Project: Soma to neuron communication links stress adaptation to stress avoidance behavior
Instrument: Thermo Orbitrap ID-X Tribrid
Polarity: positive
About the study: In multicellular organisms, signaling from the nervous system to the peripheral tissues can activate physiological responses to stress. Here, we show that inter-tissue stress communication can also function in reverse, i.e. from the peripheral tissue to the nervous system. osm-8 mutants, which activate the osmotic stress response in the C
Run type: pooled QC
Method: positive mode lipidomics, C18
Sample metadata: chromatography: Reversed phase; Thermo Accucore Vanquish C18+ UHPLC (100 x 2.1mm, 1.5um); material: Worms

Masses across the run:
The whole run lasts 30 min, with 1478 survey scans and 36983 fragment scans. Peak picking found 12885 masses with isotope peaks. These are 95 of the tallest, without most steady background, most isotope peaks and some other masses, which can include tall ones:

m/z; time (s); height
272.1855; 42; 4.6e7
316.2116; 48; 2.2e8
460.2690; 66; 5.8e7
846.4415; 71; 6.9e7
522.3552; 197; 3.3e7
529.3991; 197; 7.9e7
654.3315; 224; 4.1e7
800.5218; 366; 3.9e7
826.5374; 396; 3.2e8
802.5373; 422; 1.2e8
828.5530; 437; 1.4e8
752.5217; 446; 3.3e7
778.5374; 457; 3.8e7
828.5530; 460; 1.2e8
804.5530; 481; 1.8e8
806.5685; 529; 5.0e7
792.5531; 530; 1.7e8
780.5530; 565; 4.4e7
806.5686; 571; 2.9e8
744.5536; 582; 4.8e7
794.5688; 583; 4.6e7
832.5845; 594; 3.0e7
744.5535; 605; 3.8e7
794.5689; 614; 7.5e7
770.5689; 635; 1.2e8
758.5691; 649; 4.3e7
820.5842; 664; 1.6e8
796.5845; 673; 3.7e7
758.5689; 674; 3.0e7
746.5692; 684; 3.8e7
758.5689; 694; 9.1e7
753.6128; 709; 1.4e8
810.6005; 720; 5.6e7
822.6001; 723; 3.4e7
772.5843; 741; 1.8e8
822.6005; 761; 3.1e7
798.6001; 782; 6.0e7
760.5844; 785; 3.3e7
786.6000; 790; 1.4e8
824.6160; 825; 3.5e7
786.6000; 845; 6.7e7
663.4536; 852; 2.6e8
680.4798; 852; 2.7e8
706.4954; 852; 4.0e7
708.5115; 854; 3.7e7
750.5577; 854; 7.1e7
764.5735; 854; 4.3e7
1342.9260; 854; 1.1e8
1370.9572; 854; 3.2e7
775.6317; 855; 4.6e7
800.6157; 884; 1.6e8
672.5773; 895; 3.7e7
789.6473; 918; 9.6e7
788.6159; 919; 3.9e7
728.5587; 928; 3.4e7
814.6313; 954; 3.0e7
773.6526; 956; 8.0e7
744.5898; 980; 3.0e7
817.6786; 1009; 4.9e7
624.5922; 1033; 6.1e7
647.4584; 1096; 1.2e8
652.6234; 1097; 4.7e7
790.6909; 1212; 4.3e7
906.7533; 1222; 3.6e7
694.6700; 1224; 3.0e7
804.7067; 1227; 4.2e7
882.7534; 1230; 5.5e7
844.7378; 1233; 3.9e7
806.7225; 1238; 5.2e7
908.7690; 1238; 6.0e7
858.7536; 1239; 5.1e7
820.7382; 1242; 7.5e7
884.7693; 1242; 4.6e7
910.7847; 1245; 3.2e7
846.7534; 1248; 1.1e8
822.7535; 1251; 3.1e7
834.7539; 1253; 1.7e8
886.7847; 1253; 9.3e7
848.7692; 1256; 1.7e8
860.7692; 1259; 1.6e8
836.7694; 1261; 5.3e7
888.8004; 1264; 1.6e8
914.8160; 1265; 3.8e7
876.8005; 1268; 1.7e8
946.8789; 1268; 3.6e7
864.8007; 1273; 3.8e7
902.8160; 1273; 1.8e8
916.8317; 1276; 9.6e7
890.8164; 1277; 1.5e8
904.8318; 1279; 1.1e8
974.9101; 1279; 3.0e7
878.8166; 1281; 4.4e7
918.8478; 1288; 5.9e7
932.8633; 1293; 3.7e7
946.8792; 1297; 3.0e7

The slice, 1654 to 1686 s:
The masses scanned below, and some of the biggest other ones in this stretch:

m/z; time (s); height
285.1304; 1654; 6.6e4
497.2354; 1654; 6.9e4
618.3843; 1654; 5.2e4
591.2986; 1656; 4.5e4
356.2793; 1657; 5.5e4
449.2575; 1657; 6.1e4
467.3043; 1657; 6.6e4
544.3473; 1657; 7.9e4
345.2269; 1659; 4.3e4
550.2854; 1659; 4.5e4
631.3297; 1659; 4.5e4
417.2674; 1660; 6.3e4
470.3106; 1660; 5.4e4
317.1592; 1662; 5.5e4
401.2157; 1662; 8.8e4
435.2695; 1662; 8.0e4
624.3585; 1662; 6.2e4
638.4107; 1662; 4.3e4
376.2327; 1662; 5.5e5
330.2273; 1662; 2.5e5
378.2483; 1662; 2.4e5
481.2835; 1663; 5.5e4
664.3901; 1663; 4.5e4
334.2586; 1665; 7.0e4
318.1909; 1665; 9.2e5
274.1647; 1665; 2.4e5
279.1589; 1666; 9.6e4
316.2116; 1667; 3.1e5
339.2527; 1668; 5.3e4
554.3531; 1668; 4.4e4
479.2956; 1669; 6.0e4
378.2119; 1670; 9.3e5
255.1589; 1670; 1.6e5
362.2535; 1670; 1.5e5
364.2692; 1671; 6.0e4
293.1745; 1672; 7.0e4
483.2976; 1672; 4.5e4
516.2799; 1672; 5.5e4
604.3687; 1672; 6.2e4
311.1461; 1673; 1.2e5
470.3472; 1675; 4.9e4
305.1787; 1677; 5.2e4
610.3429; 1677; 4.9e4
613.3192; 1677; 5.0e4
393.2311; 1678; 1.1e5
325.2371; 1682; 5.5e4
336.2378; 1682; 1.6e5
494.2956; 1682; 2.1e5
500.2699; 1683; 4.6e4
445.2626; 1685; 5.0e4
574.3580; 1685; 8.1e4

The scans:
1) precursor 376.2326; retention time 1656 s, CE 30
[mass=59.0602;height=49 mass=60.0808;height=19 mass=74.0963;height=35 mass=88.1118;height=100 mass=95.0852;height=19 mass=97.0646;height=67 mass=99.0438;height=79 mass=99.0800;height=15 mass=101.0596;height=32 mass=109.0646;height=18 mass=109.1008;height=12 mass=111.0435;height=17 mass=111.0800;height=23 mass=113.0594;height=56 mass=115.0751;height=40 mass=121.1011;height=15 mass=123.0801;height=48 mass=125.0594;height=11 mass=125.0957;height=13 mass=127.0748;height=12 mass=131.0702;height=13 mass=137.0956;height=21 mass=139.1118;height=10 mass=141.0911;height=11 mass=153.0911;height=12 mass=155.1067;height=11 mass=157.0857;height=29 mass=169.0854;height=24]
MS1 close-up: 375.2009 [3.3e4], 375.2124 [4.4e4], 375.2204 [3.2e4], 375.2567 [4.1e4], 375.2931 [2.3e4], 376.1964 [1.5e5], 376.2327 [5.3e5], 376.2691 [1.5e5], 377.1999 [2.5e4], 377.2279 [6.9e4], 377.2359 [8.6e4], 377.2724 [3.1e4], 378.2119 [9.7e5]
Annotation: Best ion formula, uncertain: C18H34NO7+. (p = 0.65).
Annotated peaks: 169.0854 = C9H13O3+; 157.0857 = C8H13O3+; 155.1067 = C9H15O2+; 153.0911 = C9H13O2+; 141.0911 = C8H13O2+; 139.1118 = C9H15O+; 137.0956 = C9H13O+; 131.0702 = C6H11O3+; 127.0748 = C7H11O2+; 125.0957 = C8H13O+; 125.0594 = C7H9O2+; 123.0801 = C8H11O+; 121.1011 = C9H13+; 115.0751 = C6H11O2+; 113.0594 = C6H9O2+; 111.0800 = C7H11O+; 111.0435 = C6H7O2+; 109.1008 = C8H13+; 109.0646 = C7H9O+; 101.0596 = C5H9O2+; 99.0800 = C6H11O+; 99.0438 = C5H7O2+; 97.0646 = C6H9O+; 95.0852 = C7H11+

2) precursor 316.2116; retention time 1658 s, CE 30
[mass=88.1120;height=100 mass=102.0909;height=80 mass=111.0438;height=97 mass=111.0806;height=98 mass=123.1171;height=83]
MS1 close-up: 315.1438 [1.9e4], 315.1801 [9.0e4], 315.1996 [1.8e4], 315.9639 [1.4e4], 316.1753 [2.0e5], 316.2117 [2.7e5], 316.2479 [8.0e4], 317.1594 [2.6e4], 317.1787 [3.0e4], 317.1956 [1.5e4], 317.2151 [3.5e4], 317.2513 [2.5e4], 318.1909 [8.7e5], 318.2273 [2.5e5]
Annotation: Ion formula C16H30NO5+; adduct and structure open. (p = 0.95).
Annotated peaks: 123.1171 = C9H15+; 111.0806 = C7H11O+; 111.0438 = C6H7O2+; 102.0909 = C5H12NO+; 88.1120 = C5H14N+

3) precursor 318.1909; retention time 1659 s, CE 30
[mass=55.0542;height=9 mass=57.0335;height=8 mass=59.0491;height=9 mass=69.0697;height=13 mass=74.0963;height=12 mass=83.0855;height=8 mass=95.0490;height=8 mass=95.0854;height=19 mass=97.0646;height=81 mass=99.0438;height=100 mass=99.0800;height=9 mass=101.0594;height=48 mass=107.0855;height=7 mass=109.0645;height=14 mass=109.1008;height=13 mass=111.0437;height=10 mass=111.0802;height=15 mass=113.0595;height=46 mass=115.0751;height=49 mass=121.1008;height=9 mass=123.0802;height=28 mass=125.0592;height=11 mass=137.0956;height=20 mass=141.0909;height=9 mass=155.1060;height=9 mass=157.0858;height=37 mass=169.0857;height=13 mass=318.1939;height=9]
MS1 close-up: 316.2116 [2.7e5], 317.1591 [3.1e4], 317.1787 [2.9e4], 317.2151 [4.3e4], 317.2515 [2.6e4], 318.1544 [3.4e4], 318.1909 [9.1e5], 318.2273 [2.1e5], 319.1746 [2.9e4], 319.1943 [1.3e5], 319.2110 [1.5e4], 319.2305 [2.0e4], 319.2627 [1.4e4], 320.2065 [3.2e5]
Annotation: Ion formula C15H28NO6+; adduct and structure open. (p = 0.94).
Annotated peaks: 318.1939 = precursor; 169.0857 = C9H13O3+; 157.0858 = C8H13O3+; 155.1060 = C9H15O2+; 141.0909 = C8H13O2+; 137.0956 = C9H13O+; 125.0592 = C7H9O2+; 123.0802 = C8H11O+; 121.1008 = C9H13+; 115.0751 = C6H11O2+; 113.0595 = C6H9O2+; 111.0802 = C7H11O+; 111.0437 = C6H7O2+; 109.1008 = C8H13+; 109.0645 = C7H9O+; 107.0855 = C8H11+; 101.0594 = C5H9O2+; 99.0800 = C6H11O+; 99.0438 = C5H7O2+; 97.0646 = C6H9O+; 95.0854 = C7H11+; 95.0490 = C6H7O+; 83.0855 = C6H11+; 69.0697 = C5H9+; 59.0491 = C3H7O+; 57.0335 = C3H5O+; 55.0542 = C4H7+

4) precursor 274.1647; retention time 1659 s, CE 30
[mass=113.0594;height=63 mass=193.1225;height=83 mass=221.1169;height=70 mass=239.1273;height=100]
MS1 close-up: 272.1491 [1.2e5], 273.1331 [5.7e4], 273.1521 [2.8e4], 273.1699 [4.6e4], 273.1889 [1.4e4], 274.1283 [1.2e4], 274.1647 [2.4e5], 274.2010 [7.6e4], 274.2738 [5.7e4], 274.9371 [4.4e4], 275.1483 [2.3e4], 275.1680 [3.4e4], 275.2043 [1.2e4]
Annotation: Ion formula C13H24NO5+; adduct and structure open. (p = 0.96).
Annotated peaks: 239.1273 = C13H19O4+ loss of H2O + NH3; 221.1169 = C13H17O3+ loss of 2 H2O + NH3; 193.1225 = C12H17O2+; 113.0594 = C6H9O2+

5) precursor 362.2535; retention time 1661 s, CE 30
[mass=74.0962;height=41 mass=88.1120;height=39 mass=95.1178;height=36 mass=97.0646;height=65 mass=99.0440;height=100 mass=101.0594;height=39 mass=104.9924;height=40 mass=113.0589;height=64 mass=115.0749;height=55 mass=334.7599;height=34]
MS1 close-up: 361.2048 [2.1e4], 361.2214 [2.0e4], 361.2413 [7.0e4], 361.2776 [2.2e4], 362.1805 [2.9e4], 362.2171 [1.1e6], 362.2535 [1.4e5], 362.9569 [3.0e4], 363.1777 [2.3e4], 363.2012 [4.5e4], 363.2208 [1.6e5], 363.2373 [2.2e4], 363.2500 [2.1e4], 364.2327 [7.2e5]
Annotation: Ion formula C18H36NO6+; adduct and structure open. (p = 0.92).
Annotated peaks: 115.0749 = C6H11O2+; 113.0589 = C6H9O2+; 101.0594 = C5H9O2+; 99.0440 = C5H7O2+; 97.0646 = C6H9O+; 88.1120 = C5H14N+; 74.0962 = C4H12N+

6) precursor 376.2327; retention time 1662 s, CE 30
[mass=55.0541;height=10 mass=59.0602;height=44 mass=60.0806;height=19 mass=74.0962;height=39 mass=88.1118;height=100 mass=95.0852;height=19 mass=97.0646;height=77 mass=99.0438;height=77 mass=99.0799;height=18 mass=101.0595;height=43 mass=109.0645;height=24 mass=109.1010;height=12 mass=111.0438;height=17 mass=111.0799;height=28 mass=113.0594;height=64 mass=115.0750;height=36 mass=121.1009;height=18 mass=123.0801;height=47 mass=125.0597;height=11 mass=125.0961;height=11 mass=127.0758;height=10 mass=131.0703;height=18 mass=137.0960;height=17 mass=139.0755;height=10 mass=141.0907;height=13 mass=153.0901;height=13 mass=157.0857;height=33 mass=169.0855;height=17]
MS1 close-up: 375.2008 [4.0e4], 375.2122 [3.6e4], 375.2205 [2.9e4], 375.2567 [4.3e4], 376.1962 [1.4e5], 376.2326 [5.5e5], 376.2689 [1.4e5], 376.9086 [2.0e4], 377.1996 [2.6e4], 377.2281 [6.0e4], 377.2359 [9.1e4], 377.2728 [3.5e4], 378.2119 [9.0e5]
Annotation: Best ion formula, uncertain: C18H34NO7+. (p = 0.65).
Annotated peaks: 169.0855 = C9H13O3+; 157.0857 = C8H13O3+; 153.0901 = C9H13O2+; 141.0907 = C8H13O2+; 139.0755 = C8H11O2+; 137.0960 = C9H13O+; 131.0703 = C6H11O3+; 127.0758 = C7H11O2+; 125.0961 = C8H13O+; 125.0597 = C7H9O2+; 123.0801 = C8H11O+; 121.1009 = C9H13+; 115.0750 = C6H11O2+; 113.0594 = C6H9O2+; 111.0799 = C7H11O+; 111.0438 = C6H7O2+; 109.1010 = C8H13+; 109.0645 = C7H9O+; 101.0595 = C5H9O2+; 99.0799 = C6H11O+; 99.0438 = C5H7O2+; 97.0646 = C6H9O+; 95.0852 = C7H11+; 55.0541 = C4H7+

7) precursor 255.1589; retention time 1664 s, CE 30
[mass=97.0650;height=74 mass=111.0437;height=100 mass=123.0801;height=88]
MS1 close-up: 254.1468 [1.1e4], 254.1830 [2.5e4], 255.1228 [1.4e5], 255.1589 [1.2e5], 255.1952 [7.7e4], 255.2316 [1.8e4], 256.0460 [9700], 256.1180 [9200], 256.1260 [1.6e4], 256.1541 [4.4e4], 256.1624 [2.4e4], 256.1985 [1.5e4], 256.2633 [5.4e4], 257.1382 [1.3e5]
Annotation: Ion formula C14H23O4+; adduct and structure open. (p = 0.91).
Annotated peaks: 123.0801 = C8H11O+; 111.0437 = C6H7O2+; 97.0650 = C6H9O+

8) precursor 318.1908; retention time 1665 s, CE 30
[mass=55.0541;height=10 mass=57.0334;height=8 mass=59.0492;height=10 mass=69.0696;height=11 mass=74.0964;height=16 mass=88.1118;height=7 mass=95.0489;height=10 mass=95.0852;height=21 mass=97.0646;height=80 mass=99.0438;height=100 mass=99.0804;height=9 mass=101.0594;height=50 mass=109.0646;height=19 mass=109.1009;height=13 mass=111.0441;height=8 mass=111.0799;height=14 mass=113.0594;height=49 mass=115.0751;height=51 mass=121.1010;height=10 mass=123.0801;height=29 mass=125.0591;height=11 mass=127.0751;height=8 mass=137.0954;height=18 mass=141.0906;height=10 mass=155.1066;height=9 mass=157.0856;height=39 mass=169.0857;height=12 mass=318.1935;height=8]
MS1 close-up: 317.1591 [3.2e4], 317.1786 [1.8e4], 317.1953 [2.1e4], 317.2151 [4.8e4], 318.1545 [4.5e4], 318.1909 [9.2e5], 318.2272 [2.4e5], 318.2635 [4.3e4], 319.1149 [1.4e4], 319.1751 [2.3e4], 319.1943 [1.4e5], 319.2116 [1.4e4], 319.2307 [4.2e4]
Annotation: Ion formula C15H28NO6+; adduct and structure open. (p = 0.94).
Annotated peaks: 318.1935 = precursor; 169.0857 = C9H13O3+; 157.0856 = C8H13O3+; 155.1066 = C9H15O2+; 141.0906 = C8H13O2+; 137.0954 = C9H13O+; 127.0751 = C7H11O2+; 125.0591 = C7H9O2+; 123.0801 = C8H11O+; 121.1010 = C9H13+; 115.0751 = C6H11O2+; 113.0594 = C6H9O2+; 111.0799 = C7H11O+; 111.0441 = C6H7O2+; 109.1009 = C8H13+; 109.0646 = C7H9O+; 101.0594 = C5H9O2+; 99.0804 = C6H11O+; 99.0438 = C5H7O2+; 97.0646 = C6H9O+; 95.0852 = C7H11+; 95.0489 = C6H7O+; 69.0696 = C5H9+; 59.0492 = C3H7O+; 57.0334 = C3H5O+; 55.0541 = C4H7+

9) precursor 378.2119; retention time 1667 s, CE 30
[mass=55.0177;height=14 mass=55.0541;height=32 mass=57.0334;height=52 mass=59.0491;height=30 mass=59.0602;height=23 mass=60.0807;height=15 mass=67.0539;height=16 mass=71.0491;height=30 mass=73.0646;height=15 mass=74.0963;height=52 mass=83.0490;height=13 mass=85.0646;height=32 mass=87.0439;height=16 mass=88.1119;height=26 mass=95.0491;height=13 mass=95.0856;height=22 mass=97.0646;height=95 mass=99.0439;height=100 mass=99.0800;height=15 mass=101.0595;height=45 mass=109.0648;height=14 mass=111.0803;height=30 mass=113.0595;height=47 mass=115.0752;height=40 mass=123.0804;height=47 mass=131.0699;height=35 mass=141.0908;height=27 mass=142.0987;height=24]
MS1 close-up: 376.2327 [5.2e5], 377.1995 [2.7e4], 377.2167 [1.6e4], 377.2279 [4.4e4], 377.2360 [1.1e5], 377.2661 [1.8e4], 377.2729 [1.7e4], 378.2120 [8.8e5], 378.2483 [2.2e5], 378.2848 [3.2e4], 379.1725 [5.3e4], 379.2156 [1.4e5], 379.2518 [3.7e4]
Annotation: Ion formula C17H32NO8+; adduct and structure open. (p = 0.91).
Annotated peaks: 141.0908 = C8H13O2+; 131.0699 = C6H11O3+; 123.0804 = C8H11O+; 115.0752 = C6H11O2+; 113.0595 = C6H9O2+; 111.0803 = C7H11O+; 109.0648 = C7H9O+; 101.0595 = C5H9O2+; 99.0800 = C6H11O+; 99.0439 = C5H7O2+; 97.0646 = C6H9O+; 95.0856 = C7H11+; 95.0491 = C6H7O+; 87.0439 = C4H7O2+; 85.0646 = C5H9O+; 83.0490 = C5H7O+; 73.0646 = C4H9O+; 71.0491 = C4H7O+; 67.0539 = C5H7+; 59.0491 = C3H7O+; 57.0334 = C3H5O+; 55.0541 = C4H7+; 55.0177 = C3H3O+

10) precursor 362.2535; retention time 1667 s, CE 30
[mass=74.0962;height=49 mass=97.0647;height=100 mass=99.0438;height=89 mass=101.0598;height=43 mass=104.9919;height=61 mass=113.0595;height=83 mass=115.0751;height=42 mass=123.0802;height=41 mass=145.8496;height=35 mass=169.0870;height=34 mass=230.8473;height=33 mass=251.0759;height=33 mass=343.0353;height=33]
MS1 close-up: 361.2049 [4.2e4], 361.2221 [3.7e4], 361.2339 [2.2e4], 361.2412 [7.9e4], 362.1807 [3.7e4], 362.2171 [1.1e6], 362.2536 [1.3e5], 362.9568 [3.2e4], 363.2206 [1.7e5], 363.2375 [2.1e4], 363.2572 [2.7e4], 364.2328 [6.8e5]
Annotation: Ion formula C18H36NO6+; adduct and structure open. (p = 0.92).
Annotated peaks: 123.0802 = C8H11O+; 115.0751 = C6H11O2+; 113.0595 = C6H9O2+; 101.0598 = C5H9O2+; 99.0438 = C5H7O2+; 97.0647 = C6H9O+; 74.0962 = C4H12N+

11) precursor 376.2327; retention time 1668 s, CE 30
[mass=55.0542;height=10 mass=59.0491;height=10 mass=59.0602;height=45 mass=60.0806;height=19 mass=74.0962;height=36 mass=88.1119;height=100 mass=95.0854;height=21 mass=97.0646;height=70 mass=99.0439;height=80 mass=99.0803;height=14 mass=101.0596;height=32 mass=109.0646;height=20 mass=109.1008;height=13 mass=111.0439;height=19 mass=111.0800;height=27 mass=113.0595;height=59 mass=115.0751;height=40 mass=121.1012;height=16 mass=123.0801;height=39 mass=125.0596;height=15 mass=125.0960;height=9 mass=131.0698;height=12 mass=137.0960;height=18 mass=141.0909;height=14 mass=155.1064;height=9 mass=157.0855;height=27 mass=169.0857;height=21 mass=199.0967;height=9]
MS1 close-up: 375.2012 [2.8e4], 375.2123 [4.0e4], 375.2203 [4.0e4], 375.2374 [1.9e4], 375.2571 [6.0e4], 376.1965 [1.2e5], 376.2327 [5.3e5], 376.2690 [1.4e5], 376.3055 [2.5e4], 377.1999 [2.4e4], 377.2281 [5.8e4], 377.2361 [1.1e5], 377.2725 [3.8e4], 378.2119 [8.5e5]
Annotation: Best ion formula, uncertain: C18H34NO7+. (p = 0.65).
Annotated peaks: 199.0967 = C10H15O4+; 169.0857 = C9H13O3+; 157.0855 = C8H13O3+; 155.1064 = C9H15O2+; 141.0909 = C8H13O2+; 137.0960 = C9H13O+; 131.0698 = C6H11O3+; 125.0960 = C8H13O+; 125.0596 = C7H9O2+; 123.0801 = C8H11O+; 121.1012 = C9H13+; 115.0751 = C6H11O2+; 113.0595 = C6H9O2+; 111.0800 = C7H11O+; 111.0439 = C6H7O2+; 109.1008 = C8H13+; 109.0646 = C7H9O+; 101.0596 = C5H9O2+; 99.0803 = C6H11O+; 99.0439 = C5H7O2+; 97.0646 = C6H9O+; 95.0854 = C7H11+; 59.0491 = C3H7O+; 55.0542 = C4H7+

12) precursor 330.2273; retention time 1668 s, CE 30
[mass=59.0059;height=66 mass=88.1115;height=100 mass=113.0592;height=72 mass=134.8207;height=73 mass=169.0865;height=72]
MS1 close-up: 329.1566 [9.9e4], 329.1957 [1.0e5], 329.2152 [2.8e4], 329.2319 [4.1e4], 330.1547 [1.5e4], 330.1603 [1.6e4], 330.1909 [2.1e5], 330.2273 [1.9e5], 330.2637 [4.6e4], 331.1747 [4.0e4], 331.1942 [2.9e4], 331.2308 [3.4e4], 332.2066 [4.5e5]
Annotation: Ion formula C17H32NO5+; adduct and structure open. (p = 0.95).
Annotated peaks: 169.0865 = C9H13O3+; 113.0592 = C6H9O2+

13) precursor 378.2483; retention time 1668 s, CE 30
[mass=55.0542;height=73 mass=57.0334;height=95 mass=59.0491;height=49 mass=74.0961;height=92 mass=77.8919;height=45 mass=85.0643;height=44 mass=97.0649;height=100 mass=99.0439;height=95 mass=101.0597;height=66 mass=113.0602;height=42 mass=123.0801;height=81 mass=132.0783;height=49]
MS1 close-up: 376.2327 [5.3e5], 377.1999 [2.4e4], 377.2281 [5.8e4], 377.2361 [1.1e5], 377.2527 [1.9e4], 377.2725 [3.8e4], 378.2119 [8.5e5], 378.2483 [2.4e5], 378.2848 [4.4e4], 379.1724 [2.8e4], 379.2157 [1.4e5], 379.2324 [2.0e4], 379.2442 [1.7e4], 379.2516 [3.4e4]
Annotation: Ion formula C18H36NO7+; adduct and structure open. (p = 0.96).
Annotated peaks: 123.0801 = C8H11O+; 113.0602 = C6H9O2+; 101.0597 = C5H9O2+; 99.0439 = C5H7O2+; 97.0649 = C6H9O+; 85.0643 = C5H9O+; 74.0961 = C4H12N+; 59.0491 = C3H7O+; 57.0334 = C3H5O+; 55.0542 = C4H7+

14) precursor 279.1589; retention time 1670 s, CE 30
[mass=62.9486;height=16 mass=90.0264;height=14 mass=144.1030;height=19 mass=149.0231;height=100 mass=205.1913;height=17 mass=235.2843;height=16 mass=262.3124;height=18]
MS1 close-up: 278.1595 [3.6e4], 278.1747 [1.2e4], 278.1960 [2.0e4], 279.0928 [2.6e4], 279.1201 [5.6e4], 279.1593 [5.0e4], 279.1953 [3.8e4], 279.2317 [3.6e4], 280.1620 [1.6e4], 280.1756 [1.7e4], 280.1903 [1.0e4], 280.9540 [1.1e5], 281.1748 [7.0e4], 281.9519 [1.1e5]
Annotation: Ion formula C16H23O4+; adduct and structure open. (p = 0.95). Likely class: Benzene and substituted derivatives.
Structure candidates for C16H22O4 [M+H]+, most likely first: Octyl hydrogen phthalate, CCCCCCCCOC(=O)c1ccccc1C(=O)O (0.13); Diisobutyl phthalate, CC(C)COC(=O)c1ccccc1C(=O)OCC(C)C (0.04); Dibutyl phthalate, CCCCOC(=O)c1ccccc1C(=O)OCCCC (0.04); something else (0.79)
Annotated peaks: 149.0231 = C8H5O3+

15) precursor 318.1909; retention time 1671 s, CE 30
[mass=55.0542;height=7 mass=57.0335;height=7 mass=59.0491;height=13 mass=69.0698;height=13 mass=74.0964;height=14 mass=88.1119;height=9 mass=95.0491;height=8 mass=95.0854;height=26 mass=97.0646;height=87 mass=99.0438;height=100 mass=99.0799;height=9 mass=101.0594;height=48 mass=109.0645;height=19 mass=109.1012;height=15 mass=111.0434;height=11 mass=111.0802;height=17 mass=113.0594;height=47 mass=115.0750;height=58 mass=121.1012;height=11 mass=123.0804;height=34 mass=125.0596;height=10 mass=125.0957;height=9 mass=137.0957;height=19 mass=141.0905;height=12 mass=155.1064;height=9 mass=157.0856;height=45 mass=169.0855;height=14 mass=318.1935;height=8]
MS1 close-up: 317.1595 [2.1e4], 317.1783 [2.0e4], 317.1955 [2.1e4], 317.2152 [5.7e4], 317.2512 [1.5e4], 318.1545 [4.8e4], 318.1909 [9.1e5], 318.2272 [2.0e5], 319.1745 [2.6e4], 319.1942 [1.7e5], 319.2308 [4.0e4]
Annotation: Ion formula C15H28NO6+; adduct and structure open. (p = 0.94).
Annotated peaks: 318.1935 = precursor; 169.0855 = C9H13O3+; 157.0856 = C8H13O3+; 155.1064 = C9H15O2+; 141.0905 = C8H13O2+; 137.0957 = C9H13O+; 125.0957 = C8H13O+; 125.0596 = C7H9O2+; 123.0804 = C8H11O+; 121.1012 = C9H13+; 115.0750 = C6H11O2+; 113.0594 = C6H9O2+; 111.0802 = C7H11O+; 111.0434 = C6H7O2+; 109.1012 = C8H13+; 109.0645 = C7H9O+; 101.0594 = C5H9O2+; 99.0799 = C6H11O+; 99.0438 = C5H7O2+; 97.0646 = C6H9O+; 95.0854 = C7H11+; 95.0491 = C6H7O+; 69.0698 = C5H9+; 59.0491 = C3H7O+; 57.0335 = C3H5O+; 55.0542 = C4H7+

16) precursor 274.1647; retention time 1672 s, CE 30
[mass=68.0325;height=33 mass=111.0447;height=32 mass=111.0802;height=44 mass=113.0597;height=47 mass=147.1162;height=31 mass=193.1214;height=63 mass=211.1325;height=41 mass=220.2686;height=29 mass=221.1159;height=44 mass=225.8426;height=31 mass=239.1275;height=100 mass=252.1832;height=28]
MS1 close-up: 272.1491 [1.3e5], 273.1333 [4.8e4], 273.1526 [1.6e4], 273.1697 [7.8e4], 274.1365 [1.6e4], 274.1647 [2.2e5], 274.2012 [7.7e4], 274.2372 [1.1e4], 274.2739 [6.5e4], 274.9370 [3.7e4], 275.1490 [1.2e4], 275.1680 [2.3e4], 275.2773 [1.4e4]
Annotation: Ion C13H24NO5+, likely [M+NH4]+ of C13H20O5; structure open. (p = 0.93).
Annotated peaks: 239.1275 = C13H19O4+ loss of H2O + NH3; 221.1159 = C13H17O3+ loss of 2 H2O + NH3; 211.1325 = C12H19O3+ loss of CH5NO2; 193.1214 = C12H17O2+; 147.1162 = C11H15+; 113.0597 = C6H9O2+; 111.0802 = C7H11O+; 111.0447 = C6H7O2+

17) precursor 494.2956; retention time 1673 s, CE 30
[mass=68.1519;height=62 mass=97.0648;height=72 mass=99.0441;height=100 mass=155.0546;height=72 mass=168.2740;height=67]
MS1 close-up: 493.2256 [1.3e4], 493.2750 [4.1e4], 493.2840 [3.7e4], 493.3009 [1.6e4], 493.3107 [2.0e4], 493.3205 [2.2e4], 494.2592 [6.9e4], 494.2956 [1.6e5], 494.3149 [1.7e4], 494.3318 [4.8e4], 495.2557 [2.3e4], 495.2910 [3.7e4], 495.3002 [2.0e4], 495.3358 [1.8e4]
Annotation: Best ion formula, uncertain: C23H44NO10+. (p = 0.54).
Annotated peaks: 155.0546 = C4H11O6+; 99.0441 = C5H7O2+; 97.0648 = C6H9O+

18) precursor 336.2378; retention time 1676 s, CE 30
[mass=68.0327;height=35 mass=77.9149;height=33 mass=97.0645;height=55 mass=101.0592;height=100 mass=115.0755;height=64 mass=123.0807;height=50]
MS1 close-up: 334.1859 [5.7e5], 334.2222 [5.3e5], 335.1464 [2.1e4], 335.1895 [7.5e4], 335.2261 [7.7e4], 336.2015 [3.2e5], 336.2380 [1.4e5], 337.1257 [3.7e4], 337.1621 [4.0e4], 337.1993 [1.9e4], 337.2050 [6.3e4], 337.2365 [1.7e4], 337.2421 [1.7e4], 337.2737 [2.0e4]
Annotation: Ion formula C16H34NO6+; adduct and structure open. (p = 0.97).
Annotated peaks: 123.0807 = C8H11O+; 115.0755 = C6H11O2+; 101.0592 = C5H9O2+; 97.0645 = C6H9O+

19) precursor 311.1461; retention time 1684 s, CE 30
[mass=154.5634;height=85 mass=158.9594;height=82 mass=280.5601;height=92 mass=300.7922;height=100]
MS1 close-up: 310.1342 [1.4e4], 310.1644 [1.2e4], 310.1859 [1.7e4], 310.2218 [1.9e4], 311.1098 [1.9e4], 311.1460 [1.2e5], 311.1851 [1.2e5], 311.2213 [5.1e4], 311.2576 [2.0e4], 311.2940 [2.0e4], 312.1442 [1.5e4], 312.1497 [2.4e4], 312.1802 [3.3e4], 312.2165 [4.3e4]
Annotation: Best ion formula, uncertain: C14H24NaO6+. Another ion of the same compound would help confirm this. Some main peaks are unassigned, so the spectrum may be mixed. The spectrum may be mixed.

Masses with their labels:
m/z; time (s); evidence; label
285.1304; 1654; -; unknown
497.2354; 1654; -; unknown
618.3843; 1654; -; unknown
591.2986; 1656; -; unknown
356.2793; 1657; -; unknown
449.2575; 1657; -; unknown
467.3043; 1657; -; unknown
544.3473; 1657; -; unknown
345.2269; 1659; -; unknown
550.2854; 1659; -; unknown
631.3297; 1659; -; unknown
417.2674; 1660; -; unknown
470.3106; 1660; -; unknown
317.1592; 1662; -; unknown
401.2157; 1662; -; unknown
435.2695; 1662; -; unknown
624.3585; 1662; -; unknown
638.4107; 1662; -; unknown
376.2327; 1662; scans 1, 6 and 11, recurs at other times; tentatively C18H34NO7+ (perhaps background, or a peak's tail)
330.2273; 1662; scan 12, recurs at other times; C17H32NO5+ (perhaps background, or a peak's tail)
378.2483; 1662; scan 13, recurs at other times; C18H36NO7+ (perhaps background, or a peak's tail)
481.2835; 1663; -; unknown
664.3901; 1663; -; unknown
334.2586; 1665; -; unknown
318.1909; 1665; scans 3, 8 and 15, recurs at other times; C15H28NO6+ (perhaps background, or a peak's tail)
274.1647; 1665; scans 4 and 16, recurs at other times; probably C13H20O5 [M+NH4]+ (perhaps background, or a peak's tail)
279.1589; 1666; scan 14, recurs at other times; C16H23O4+ (perhaps background, or a peak's tail)
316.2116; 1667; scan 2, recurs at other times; C16H30NO5+ (perhaps background, or a peak's tail)
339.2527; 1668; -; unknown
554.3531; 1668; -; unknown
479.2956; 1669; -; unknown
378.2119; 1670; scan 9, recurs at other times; C17H32NO8+ (perhaps background, or a peak's tail)
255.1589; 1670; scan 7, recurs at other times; C14H23O4+ (perhaps background, or a peak's tail)
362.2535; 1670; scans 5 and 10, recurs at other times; C18H36NO6+ (perhaps background, or a peak's tail)
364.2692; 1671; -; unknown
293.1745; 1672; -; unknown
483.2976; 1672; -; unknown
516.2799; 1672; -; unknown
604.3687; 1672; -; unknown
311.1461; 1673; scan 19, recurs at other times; tentatively C14H24NaO6+ (the spectrum may be mixed) (perhaps background, or a peak's tail)
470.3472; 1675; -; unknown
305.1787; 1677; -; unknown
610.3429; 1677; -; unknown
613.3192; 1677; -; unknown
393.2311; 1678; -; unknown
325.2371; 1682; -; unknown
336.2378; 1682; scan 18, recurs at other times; C16H34NO6+ (perhaps background, or a peak's tail)
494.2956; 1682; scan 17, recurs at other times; tentatively C23H44NO10+ (perhaps background, or a peak's tail)
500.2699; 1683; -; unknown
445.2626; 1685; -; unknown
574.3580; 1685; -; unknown